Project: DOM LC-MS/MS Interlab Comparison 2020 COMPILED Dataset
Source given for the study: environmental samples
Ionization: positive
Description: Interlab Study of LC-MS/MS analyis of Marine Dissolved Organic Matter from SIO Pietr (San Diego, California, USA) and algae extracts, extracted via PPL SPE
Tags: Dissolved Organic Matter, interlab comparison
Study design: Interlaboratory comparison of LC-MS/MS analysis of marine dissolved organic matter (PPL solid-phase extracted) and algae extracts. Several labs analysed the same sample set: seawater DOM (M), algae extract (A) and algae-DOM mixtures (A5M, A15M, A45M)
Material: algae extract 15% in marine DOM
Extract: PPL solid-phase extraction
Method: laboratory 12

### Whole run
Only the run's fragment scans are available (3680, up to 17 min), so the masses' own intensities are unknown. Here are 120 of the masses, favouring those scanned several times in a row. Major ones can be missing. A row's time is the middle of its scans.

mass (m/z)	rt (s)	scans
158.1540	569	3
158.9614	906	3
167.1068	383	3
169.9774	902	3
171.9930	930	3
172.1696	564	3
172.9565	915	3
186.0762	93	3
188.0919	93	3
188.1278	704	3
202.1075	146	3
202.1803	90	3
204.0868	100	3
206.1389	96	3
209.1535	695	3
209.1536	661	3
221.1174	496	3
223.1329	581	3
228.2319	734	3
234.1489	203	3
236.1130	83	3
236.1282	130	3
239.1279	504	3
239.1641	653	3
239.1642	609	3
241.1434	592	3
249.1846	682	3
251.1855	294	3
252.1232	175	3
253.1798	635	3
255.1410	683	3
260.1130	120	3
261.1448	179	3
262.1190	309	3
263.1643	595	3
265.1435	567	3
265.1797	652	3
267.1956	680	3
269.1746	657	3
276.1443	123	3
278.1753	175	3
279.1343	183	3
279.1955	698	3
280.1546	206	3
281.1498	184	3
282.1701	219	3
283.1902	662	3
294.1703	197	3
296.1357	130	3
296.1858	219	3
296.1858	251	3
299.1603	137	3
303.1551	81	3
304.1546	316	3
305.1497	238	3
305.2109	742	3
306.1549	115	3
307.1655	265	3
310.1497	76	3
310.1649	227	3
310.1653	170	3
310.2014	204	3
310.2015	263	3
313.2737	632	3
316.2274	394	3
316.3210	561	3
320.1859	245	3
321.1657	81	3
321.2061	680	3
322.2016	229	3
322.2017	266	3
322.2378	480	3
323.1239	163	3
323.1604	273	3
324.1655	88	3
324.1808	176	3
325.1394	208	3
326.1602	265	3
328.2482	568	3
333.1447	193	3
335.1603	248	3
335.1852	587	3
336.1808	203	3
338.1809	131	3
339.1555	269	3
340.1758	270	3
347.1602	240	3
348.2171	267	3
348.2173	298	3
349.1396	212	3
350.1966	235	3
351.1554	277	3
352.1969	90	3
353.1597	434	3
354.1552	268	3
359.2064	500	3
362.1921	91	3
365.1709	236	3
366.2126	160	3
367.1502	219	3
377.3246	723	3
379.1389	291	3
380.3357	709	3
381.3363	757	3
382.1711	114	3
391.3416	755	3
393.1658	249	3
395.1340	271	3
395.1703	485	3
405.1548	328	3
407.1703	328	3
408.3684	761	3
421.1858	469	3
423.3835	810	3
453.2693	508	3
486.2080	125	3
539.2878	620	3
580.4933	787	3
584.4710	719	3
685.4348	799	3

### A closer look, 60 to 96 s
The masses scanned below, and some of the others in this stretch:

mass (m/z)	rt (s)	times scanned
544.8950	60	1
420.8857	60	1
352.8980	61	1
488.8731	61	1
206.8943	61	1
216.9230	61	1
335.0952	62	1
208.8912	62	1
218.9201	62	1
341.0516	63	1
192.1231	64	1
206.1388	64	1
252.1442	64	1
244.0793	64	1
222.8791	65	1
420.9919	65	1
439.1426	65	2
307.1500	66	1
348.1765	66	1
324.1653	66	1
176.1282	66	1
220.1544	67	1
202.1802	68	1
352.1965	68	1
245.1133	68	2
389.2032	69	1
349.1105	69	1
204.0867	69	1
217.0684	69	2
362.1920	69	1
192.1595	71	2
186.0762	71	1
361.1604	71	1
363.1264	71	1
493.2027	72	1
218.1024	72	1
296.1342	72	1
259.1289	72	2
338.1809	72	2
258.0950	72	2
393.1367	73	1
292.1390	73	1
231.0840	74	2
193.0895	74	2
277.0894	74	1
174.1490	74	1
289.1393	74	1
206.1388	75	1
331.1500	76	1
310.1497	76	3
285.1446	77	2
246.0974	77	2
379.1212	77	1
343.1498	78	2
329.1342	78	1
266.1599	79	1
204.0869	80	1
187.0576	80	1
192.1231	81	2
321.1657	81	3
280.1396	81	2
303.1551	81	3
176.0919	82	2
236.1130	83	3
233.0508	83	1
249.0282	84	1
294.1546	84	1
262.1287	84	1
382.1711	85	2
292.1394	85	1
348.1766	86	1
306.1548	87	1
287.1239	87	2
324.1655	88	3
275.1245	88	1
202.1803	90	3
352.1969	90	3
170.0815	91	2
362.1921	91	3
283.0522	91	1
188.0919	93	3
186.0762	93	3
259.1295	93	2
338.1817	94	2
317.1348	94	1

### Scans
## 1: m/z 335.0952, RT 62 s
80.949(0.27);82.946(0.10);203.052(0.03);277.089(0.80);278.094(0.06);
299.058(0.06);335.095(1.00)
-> Likely formula C11H20O10 ([M+Na]+, ion C11H20NaO10+). (p = 0.87).
Fragment ions: 335.095 C11H20NaO10+ (precursor); 277.089 C9H18NaO8+ (loss of C2H2O2); 203.052 C6H12NaO6+

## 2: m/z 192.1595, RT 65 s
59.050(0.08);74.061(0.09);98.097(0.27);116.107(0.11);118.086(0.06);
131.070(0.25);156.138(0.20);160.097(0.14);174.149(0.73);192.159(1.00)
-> Likely formula C9H21NO3 ([M+H]+, ion C9H22NO3+). (p = 0.95).
Fragment ions: 192.159 C9H22NO3+ (precursor); 174.149 C9H20NO2+ (loss of H2O); 156.138 C9H18NO+ (loss of 2 H2O); 118.086 C5H12NO2+ (loss of C4H10O); 116.107 C6H14NO+ (loss of C3H8O2); 98.097 C6H12N+; 74.061 C3H8NO+; 59.050 C3H7O+

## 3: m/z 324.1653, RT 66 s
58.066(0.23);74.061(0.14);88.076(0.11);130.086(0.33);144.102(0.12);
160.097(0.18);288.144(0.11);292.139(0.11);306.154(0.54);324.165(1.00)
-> Likely formula C13H25NO8 ([M+H]+, ion C13H26NO8+). (p = 0.89).
Fragment ions: 324.165 C13H26NO8+ (precursor); 160.097 C7H14NO3+; 144.102 C7H14NO2+; 130.086 C6H12NO2+; 88.076 C4H10NO+; 74.061 C3H8NO+; 58.066 C3H8N+

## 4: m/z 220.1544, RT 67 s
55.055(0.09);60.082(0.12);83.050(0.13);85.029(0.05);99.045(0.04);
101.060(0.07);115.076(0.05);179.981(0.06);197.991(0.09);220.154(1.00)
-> Tentative composition C10H22NO4+. (p = 0.89).
Fragment ions: 220.154 C10H22NO4+ (precursor); 115.076 C6H11O2+; 101.060 C5H9O2+; 99.045 C5H7O2+; 85.029 C4H5O2+; 83.050 C5H7O+; 60.082 C3H10N+; 55.055 C4H7+

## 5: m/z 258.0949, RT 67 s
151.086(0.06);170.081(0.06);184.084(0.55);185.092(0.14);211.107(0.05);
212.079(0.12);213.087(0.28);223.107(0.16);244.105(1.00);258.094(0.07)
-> Tentative composition C9H17NNaO6+. This ion alone may not settle the call. Much of the strong signal is not assigned to this ion.

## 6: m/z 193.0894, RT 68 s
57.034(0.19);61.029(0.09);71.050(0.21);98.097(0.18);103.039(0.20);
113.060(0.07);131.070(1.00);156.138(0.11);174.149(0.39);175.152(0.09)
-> Likely formula C8H17O3S ([M]+, ion C8H17O3S+). (p = 0.86).
Fragment ions: 131.070 C6H11O3+ (loss of C2H6S); 113.060 C6H9O2+; 103.039 C4H7O3+ (loss of C4H10S); 71.050 C4H7O+; 61.029 C2H5O2+; 57.034 C3H5O+

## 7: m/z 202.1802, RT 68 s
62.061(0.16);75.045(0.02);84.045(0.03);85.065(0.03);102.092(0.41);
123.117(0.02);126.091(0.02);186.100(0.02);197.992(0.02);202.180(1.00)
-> Likely 4-Hydroxy-1-(2-hydroxyethyl)-2,2,6,6-tetramethylpiperidine, CC1(C)CC(O)CC(C)(C)N1CCO (C11H23NO2, [M+H]+). (p = 0.76).
Fragment ions: 202.180 C11H24NO2+ (precursor); 123.117 C9H15+; 102.092 C5H12NO+; 85.065 C5H9O+; 84.045 C4H6NO+; 75.045 C3H7O2+; 62.061 C2H8NO+
Structure candidates for C11H23NO2 [M+H]+, most likely first: 4-Hydroxy-1-(2-hydroxyethyl)-2,2,6,6-tetramethylpiperidine, CC1(C)CC(O)CC(C)(C)N1CCO (0.76); 1-(2-hydroxyethyl)-2,2,5,6-tetramethylpiperidin-4-ol, CC1C(O)CC(C)(C)N(CCO)C1C (0.04); 1-(2-hydroxyethyl)-2,2,5,5-tetramethylpiperidin-4-ol, CC1(C)CN(CCO)C(C)(C)CC1O (0.04); other (0.16)

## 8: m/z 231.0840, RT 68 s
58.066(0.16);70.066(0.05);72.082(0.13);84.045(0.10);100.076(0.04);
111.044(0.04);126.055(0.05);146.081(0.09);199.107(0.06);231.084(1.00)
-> Low-mass fragments fit 126.055 C6H8NO2+, 100.076 C5H10NO+, 84.045 C4H6NO+. Formula: undetermined. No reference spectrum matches.

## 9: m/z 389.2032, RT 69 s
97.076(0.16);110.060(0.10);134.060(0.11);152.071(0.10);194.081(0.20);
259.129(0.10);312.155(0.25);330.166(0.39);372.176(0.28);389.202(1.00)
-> Low-mass fragments fit 110.060 C6H8NO+, 97.076 C5H9N2+. Formula: undetermined. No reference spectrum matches.

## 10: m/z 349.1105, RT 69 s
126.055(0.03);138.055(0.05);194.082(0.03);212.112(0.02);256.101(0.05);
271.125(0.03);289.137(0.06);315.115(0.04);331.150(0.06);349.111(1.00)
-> Formula: undetermined. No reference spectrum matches.

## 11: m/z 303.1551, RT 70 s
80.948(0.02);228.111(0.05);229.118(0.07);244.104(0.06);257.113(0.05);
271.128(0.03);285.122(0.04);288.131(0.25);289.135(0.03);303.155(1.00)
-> Likely formula C13H22N2O6 ([M+H]+, ion C13H23N2O6+). (p = 0.93).
Fragment ions: 303.155 C13H23N2O6+ (precursor); 288.131 C12H20N2O6+•; 285.122 C13H19NO6+•; 257.113 C11H17N2O5+ (loss of C2H6O); 228.111 C10H16N2O4+•

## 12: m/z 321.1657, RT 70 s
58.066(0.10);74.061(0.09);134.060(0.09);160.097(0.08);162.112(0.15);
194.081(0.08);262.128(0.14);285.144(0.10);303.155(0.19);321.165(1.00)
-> Likely formula C13H24N2O7 ([M+H]+, ion C13H25N2O7+). (p = 0.84).
Fragment ions: 321.165 C13H25N2O7+ (precursor); 285.144 C13H21N2O5+ (loss of 2 H2O); 194.081 C10H12NO3+; 162.112 C7H16NO3+; 160.097 C7H14NO3+; 134.060 C8H8NO+; 74.061 C3H8NO+; 58.066 C3H8N+

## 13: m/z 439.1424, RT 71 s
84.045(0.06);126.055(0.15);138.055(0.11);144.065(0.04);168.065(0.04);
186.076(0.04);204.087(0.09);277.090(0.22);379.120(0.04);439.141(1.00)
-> Tentative composition C15H28NaO13+. This scan alone may not settle the call.

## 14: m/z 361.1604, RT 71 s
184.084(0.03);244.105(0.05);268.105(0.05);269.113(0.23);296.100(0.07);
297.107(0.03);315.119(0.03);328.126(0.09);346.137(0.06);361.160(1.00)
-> Likely formula C15H24N2O8 ([M+H]+, ion C15H25N2O8+).

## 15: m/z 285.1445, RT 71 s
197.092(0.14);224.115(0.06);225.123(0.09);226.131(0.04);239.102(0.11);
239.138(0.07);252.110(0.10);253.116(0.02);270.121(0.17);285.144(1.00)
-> Likely Palythene, CC=CNC1=C(OC)C(=NCC(=O)O)CC(O)(CO)C1 (C13H20N2O5, [M+H]+). (p = 0.76). Likely class: Carboxylic acids and derivatives.
Fragment ions: 285.144 C13H21N2O5+ (precursor); 270.121 C12H18N2O5+•; 252.110 C12H16N2O4+•; 197.092 C9H13N2O3+ (loss of C4H8O2)
Structure candidates for C13H20N2O5 [M+H]+, most likely first: Palythene, CC=CNC1=C(OC)C(=NCC(=O)O)CC(O)(CO)C1 (0.76); other (0.24)

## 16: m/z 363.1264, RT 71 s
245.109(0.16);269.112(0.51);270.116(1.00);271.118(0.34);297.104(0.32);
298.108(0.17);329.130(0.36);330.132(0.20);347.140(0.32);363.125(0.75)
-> Tentative composition C13H24NaO10+. This scan alone may not settle the call.

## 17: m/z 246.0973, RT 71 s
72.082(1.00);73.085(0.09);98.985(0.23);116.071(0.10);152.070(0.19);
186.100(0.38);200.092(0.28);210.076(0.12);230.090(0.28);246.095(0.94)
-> Precursor loses 2 H2O to 210.076, CH2O2 to 200.092. Low-mass fragments fit 116.071 C5H10NO2+, 72.082 C4H10N+. Formula: undetermined. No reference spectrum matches.

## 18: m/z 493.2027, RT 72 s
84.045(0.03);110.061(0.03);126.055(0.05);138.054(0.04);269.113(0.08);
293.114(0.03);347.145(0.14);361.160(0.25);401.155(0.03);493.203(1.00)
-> Likely formula C20H32N2O12 ([M+H]+, ion C20H33N2O12+). (p = 0.89).
Fragment ions: 493.203 C20H33N2O12+ (precursor); 347.145 C14H23N2O8+; 138.054 C7H8NO2+; 126.055 C6H8NO2+; 110.061 C6H8NO+; 84.045 C4H6NO+

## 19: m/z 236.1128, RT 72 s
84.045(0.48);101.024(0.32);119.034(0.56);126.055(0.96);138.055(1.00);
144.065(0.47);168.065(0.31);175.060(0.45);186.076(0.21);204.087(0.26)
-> [M+H]+ of C9H17NO6; a weak lead is Methyl 2-acetamido-2-deoxy-glucopyranoside, COC1OC(CO)C(O)C(O)C1NC(C)=O or something close to it. (p = 0.55).
Fragment ions: 204.087 C8H14NO5+ (loss of CH4O); 186.076 C8H12NO4+; 175.060 C7H11O5+ (loss of C2H7NO); 168.065 C8H10NO3+; 144.065 C6H10NO3+ (loss of C3H8O3); 138.055 C7H8NO2+; 126.055 C6H8NO2+; 119.034 C4H7O4+; 101.024 C4H5O3+; 84.045 C4H6NO+

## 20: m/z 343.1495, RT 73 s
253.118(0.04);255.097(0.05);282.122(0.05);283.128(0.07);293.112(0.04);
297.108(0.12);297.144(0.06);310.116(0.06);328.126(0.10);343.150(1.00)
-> Likely formula C15H22N2O7 ([M+H]+, ion C15H23N2O7+).

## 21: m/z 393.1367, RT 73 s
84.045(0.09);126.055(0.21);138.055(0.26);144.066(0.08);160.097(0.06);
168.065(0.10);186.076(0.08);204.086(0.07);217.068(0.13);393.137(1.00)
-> Low-mass fragments fit 160.097 C7H14NO3+, 144.066 C6H10NO3+, 138.055 C7H8NO2+, 126.055 C6H8NO2+, 84.045 C4H6NO+. Formula: undetermined. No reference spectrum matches.

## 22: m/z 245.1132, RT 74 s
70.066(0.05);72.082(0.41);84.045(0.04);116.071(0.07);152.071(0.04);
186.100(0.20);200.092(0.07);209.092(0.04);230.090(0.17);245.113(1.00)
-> Likely formula C10H16N2O5 ([M+H]+, ion C10H17N2O5+). (p = 0.72).
Fragment ions: 245.113 C10H17N2O5+ (precursor); 230.090 C9H14N2O5+•; 200.092 C9H14NO4+ (loss of CH3NO); 152.071 C8H10NO2+ (loss of C2H7NO3); 116.071 C5H10NO2+; 84.045 C4H6NO+; 72.082 C4H10N+; 70.066 C4H8N+
Structure candidates for C10H16N2O5 [M+H]+, most likely first: Palythine, COC1=C(N)CC(O)(CO)CC1=NCC(=O)O (0.27); other (0.73)

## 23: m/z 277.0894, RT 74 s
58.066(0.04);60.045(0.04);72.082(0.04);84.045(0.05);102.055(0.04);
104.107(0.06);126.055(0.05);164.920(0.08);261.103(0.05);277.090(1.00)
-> Low-mass fragments fit 126.055 C6H8NO2+, 102.055 C4H8NO2+, 84.045 C4H6NO+, 72.082 C4H10N+. Formula: undetermined. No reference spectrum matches.

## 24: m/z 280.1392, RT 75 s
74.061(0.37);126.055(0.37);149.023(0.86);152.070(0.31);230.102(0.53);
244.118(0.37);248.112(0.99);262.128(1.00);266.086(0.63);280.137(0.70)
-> Precursor loses CH4O to 248.112, 2 H2O to 244.118. Low-mass fragments fit 74.061 C3H8NO+. Formula: undetermined. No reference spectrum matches.

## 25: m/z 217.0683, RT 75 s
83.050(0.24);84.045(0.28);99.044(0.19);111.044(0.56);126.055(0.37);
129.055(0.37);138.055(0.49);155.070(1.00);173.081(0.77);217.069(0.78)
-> Tentative composition C7H14NaO6+. This spectrum alone may not be enough to confirm it.

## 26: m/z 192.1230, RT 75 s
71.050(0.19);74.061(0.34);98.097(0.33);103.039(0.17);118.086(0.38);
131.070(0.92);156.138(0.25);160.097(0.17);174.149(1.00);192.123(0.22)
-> Likely formula C8H17NO4 ([M+H]+, ion C8H18NO4+). (p = 0.85).
Fragment ions: 192.123 C8H18NO4+ (precursor); 160.097 C7H14NO3+ (loss of CH4O); 131.070 C6H11O3+ (loss of C2H7NO); 118.086 C5H12NO2+ (loss of C3H6O2); 103.039 C4H7O3+ (loss of C4H11NO); 98.097 C6H12N+ (loss of C2H6O4); 74.061 C3H8NO+; 71.050 C4H7O+

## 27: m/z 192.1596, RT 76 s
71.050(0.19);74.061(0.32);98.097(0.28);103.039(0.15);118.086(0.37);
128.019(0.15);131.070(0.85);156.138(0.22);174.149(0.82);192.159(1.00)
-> Likely formula C9H21NO3 ([M+H]+, ion C9H22NO3+). (p = 0.95).
Fragment ions: 192.159 C9H22NO3+ (precursor); 174.149 C9H20NO2+ (loss of H2O); 156.138 C9H18NO+ (loss of 2 H2O); 118.086 C5H12NO2+ (loss of C4H10O); 103.039 C4H7O3+; 98.097 C6H12N+; 74.061 C3H8NO+; 71.050 C4H7O+

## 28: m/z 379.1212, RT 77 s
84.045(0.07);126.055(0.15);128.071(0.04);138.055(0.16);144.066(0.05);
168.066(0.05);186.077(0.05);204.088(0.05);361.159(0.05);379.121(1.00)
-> Low-mass fragments fit 168.066 C8H10NO3+, 144.066 C6H10NO3+, 138.055 C7H8NO2+, 128.071 C6H10NO2+, 126.055 C6H8NO2+, 84.045 C4H6NO+. Formula: undetermined. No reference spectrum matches.

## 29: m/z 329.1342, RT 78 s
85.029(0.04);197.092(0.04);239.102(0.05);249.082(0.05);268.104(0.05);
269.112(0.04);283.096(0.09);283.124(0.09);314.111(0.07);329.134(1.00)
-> Composition C14H21N2O7+; not identified further. This scan alone may not settle the call. (p = 0.96).
Fragment ions: 329.134 C14H21N2O7+ (precursor); 314.111 C13H18N2O7+•; 239.102 C11H15N2O4+ (loss of C3H6O3); 197.092 C9H13N2O3+; 85.029 C4H5O2+

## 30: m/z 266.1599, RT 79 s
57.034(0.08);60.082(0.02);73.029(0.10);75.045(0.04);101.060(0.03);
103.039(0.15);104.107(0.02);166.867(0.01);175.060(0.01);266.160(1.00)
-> Tentative composition C11H24NO6+. This scan alone may not settle the call. (p = 0.78).
Fragment ions: 266.160 C11H24NO6+ (precursor); 104.107 C5H14NO+; 103.039 C4H7O3+; 101.060 C5H9O2+; 75.045 C3H7O2+; 73.029 C3H5O2+; 60.082 C3H10N+; 57.034 C3H5O+
Structure candidates for C11H24NO6 [M]+, most likely first: C[N+](C)(C)CCOC1OC(CO)C(O)C(O)C1O (0.19); C[N+](C)(C)CCOCC1OC(O)C(O)C(O)C1O (0.03); other (0.78)

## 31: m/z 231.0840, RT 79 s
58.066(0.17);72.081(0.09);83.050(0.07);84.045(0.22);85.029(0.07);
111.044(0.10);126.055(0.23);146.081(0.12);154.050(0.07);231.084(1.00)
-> Low-mass fragments fit 126.055 C6H8NO2+, 84.045 C4H6NO+, 72.081 C4H10N+. Formula: undetermined. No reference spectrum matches.

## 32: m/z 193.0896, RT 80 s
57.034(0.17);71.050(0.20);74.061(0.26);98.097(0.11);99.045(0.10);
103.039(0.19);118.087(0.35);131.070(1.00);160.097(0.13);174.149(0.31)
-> Likely formula C8H17O3S ([M]+, ion C8H17O3S+). (p = 0.80).
Fragment ions: 131.070 C6H11O3+ (loss of C2H6S); 103.039 C4H7O3+ (loss of C4H10S); 99.045 C5H7O2+; 71.050 C4H7O+; 57.034 C3H5O+

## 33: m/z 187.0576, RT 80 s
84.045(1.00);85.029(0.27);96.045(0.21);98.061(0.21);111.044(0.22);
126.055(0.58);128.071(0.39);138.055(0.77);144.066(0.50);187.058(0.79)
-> Low-mass fragments fit 96.045 C5H6NO+. Formula: undetermined. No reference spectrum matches.

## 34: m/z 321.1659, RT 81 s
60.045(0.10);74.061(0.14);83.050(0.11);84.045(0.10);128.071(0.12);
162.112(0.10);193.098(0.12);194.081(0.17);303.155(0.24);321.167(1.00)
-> Likely formula C13H24N2O7 ([M+H]+, ion C13H25N2O7+). (p = 0.82).
Fragment ions: 321.167 C13H25N2O7+ (precursor); 303.155 C13H23N2O6+ (loss of H2O); 193.098 C10H13N2O2+; 128.071 C6H10NO2+; 84.045 C4H6NO+; 83.050 C5H7O+; 74.061 C3H8NO+; 60.045 C2H6NO+

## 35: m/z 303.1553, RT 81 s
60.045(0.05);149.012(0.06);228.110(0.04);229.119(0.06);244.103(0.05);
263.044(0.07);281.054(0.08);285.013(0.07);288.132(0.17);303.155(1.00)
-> Likely formula C13H22N2O6 ([M+H]+, ion C13H23N2O6+). (p = 0.83).
Fragment ions: 303.155 C13H23N2O6+ (precursor); 288.132 C12H20N2O6+•; 229.119 C10H17N2O4+ (loss of C3H6O2); 60.045 C2H6NO+

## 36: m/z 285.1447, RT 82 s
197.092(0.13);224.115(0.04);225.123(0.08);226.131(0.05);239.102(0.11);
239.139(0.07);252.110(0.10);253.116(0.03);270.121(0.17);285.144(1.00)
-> Likely Palythene, CC=CNC1=C(OC)C(=NCC(=O)O)CC(O)(CO)C1 (C13H20N2O5, [M+H]+). (p = 0.74).
Fragment ions: 285.144 C13H21N2O5+ (precursor); 270.121 C12H18N2O5+•; 239.139 C12H19N2O3+ (loss of CH2O2); 239.102 C11H15N2O4+ (loss of C2H6O); 225.123 C11H17N2O3+ from *N=C1CC(O)(CO)CC(NC=CC)=C1OC; 197.092 C9H13N2O3+ (loss of C4H8O2)
Structure candidates for C13H20N2O5 [M+H]+, most likely first: Palythene, CC=CNC1=C(OC)C(=NCC(=O)O)CC(O)(CO)C1 (0.74); other (0.26)

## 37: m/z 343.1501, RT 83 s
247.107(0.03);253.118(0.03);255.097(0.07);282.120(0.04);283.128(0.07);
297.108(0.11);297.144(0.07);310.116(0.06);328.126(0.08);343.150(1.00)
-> Likely formula C15H22N2O7 ([M+H]+, ion C15H23N2O7+).

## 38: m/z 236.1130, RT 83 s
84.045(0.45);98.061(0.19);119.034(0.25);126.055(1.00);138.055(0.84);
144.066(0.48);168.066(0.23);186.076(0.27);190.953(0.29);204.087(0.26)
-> [M+H]+ of C9H17NO6; probably Methyl 2-acetamido-2-deoxy-glucopyranoside, COC1OC(CO)C(O)C(O)C1NC(C)=O or a near isomer. (p = 0.74).
Fragment ions: 204.087 C8H14NO5+ (loss of CH4O); 186.076 C8H12NO4+; 168.066 C8H10NO3+; 144.066 C6H10NO3+ (loss of C3H8O3); 138.055 C7H8NO2+; 126.055 C6H8NO2+; 119.034 C4H7O4+; 98.061 C5H8NO+; 84.045 C4H6NO+

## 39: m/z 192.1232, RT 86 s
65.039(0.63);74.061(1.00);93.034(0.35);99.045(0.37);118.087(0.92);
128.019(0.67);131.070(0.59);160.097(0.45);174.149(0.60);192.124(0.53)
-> Likely formula C8H17NO4 ([M+H]+, ion C8H18NO4+). (p = 0.85).
Fragment ions: 192.124 C8H18NO4+ (precursor); 160.097 C7H14NO3+ (loss of CH4O); 131.070 C6H11O3+ (loss of C2H7NO); 118.087 C5H12NO2+ (loss of C3H6O2); 99.045 C5H7O2+; 93.034 C6H5O+; 74.061 C3H8NO+; 65.039 C5H5+

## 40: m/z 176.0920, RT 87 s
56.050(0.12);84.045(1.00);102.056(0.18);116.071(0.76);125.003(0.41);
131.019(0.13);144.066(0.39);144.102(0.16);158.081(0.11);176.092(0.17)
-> Likely formula C7H13NO4 ([M+H]+, ion C7H14NO4+). (p = 0.89).
Fragment ions: 176.092 C7H14NO4+ (precursor); 158.081 C7H12NO3+ (loss of H2O); 144.066 C6H10NO3+ (loss of CH4O); 116.071 C5H10NO2+ (loss of C2H4O2); 102.056 C4H8NO2+ (loss of C3H6O2); 84.045 C4H6NO+ (loss of C3H8O3); 56.050 C3H6N+

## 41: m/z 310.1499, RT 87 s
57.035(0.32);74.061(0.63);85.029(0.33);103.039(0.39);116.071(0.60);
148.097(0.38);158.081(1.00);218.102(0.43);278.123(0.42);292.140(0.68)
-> Precursor loses H2O to 292.140, CH4O to 278.123, C6H10O5 to 148.097. Low-mass fragments fit 158.081 C7H12NO3+, 148.097 C6H14NO3+, 116.071 C5H10NO2+, 103.039 C4H7O3+. Formula: undetermined. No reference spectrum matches.

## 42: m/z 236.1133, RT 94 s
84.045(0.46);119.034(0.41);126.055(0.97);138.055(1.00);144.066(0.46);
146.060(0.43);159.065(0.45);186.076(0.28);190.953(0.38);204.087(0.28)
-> [M+H]+ of C9H17NO6; a weak lead is Methyl 2-acetamido-2-deoxy-glucopyranoside, COC1OC(CO)C(O)C(O)C1NC(C)=O or something close to it. (p = 0.55). Likely class: Organooxygen compounds.
Fragment ions: 204.087 C8H14NO5+ (loss of CH4O); 186.076 C8H12NO4+; 159.065 C7H11O4+ (loss of C2H7NO2); 146.060 C9H8NO+; 144.066 C6H10NO3+ (loss of C3H8O3); 138.055 C7H8NO2+; 126.055 C6H8NO2+; 119.034 C4H7O4+; 84.045 C4H6NO+

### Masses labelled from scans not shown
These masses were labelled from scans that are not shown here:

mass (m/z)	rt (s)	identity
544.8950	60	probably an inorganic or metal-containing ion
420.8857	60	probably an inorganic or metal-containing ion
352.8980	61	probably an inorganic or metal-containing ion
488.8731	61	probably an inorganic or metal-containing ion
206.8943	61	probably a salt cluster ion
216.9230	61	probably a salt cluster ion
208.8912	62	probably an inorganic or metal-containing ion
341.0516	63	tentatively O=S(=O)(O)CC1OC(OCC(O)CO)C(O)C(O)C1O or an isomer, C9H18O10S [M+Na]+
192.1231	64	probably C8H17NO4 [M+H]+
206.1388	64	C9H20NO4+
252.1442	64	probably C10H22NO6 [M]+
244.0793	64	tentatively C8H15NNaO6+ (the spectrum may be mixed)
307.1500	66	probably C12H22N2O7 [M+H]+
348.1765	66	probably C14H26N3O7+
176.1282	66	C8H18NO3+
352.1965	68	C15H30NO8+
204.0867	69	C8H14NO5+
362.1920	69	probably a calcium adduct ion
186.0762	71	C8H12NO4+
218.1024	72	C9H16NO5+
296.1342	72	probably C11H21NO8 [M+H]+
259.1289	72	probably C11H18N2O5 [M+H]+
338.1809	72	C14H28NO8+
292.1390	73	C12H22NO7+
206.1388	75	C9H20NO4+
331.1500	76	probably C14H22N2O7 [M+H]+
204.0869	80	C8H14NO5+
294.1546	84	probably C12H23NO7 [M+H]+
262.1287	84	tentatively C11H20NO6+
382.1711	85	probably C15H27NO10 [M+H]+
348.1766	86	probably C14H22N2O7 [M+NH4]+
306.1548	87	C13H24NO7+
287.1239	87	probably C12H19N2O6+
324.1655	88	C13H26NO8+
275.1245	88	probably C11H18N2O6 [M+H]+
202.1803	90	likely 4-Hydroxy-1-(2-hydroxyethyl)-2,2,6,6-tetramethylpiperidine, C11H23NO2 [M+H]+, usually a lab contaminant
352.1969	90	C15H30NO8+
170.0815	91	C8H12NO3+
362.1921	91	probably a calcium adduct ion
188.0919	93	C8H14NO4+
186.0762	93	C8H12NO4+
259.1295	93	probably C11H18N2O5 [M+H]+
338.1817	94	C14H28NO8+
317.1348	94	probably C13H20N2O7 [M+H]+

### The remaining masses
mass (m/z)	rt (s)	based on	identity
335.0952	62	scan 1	probably C11H20O10 [M+Na]+
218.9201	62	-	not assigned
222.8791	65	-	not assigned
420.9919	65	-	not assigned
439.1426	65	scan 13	tentatively C15H28NaO13+
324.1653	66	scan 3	probably C13H25NO8 [M+H]+
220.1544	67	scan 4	tentatively C10H22NO4+
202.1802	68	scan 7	likely 4-Hydroxy-1-(2-hydroxyethyl)-2,2,6,6-tetramethylpiperidine, C11H23NO2 [M+H]+, usually a lab contaminant
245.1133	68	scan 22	probably C10H16N2O5 [M+H]+
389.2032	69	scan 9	not assigned
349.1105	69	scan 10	not assigned
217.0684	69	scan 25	tentatively C7H14NaO6+
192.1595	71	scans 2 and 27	probably C9H21NO3 [M+H]+
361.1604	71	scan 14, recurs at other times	probably C15H24N2O8 [M+H]+ (perhaps background, or a peak's tail)
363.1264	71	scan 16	tentatively C13H24NaO10+
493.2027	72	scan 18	probably C20H32N2O12 [M+H]+
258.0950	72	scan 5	tentatively C9H17NNaO6+ (the spectrum may be mixed)
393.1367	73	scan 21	not assigned
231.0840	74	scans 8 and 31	not assigned
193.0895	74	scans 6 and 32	probably C8H17O3S [M]+
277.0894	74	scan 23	not assigned
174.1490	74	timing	probably [M+H-H2O]+ of the molecule that gives 192.1595 (C9H21NO3)
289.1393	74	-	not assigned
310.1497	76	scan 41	not assigned
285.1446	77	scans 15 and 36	likely Palythene, C13H20N2O5 [M+H]+
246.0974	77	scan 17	not assigned
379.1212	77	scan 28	not assigned
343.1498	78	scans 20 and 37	probably C15H22N2O7 [M+H]+
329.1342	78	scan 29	probably C14H21N2O7+
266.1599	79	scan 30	tentatively C11H24NO6+
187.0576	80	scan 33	not assigned
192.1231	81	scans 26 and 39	probably C8H17NO4 [M+H]+
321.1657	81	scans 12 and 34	probably C13H24N2O7 [M+H]+
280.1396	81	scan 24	not assigned
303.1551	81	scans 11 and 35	probably C13H22N2O6 [M+H]+
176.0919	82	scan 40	probably C7H13NO4 [M+H]+
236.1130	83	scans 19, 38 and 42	likely Methyl 2-acetamido-2-deoxy-glucopyranoside or an isomer, C9H17NO6 [M+H]+
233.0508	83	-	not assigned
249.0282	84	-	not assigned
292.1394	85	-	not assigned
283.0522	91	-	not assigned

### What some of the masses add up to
- At 71 s, 2 masses probably come from one molecule, C9H21NO3: 192.1595 [M+H]+ and 174.1490 [M+H-H2O]+.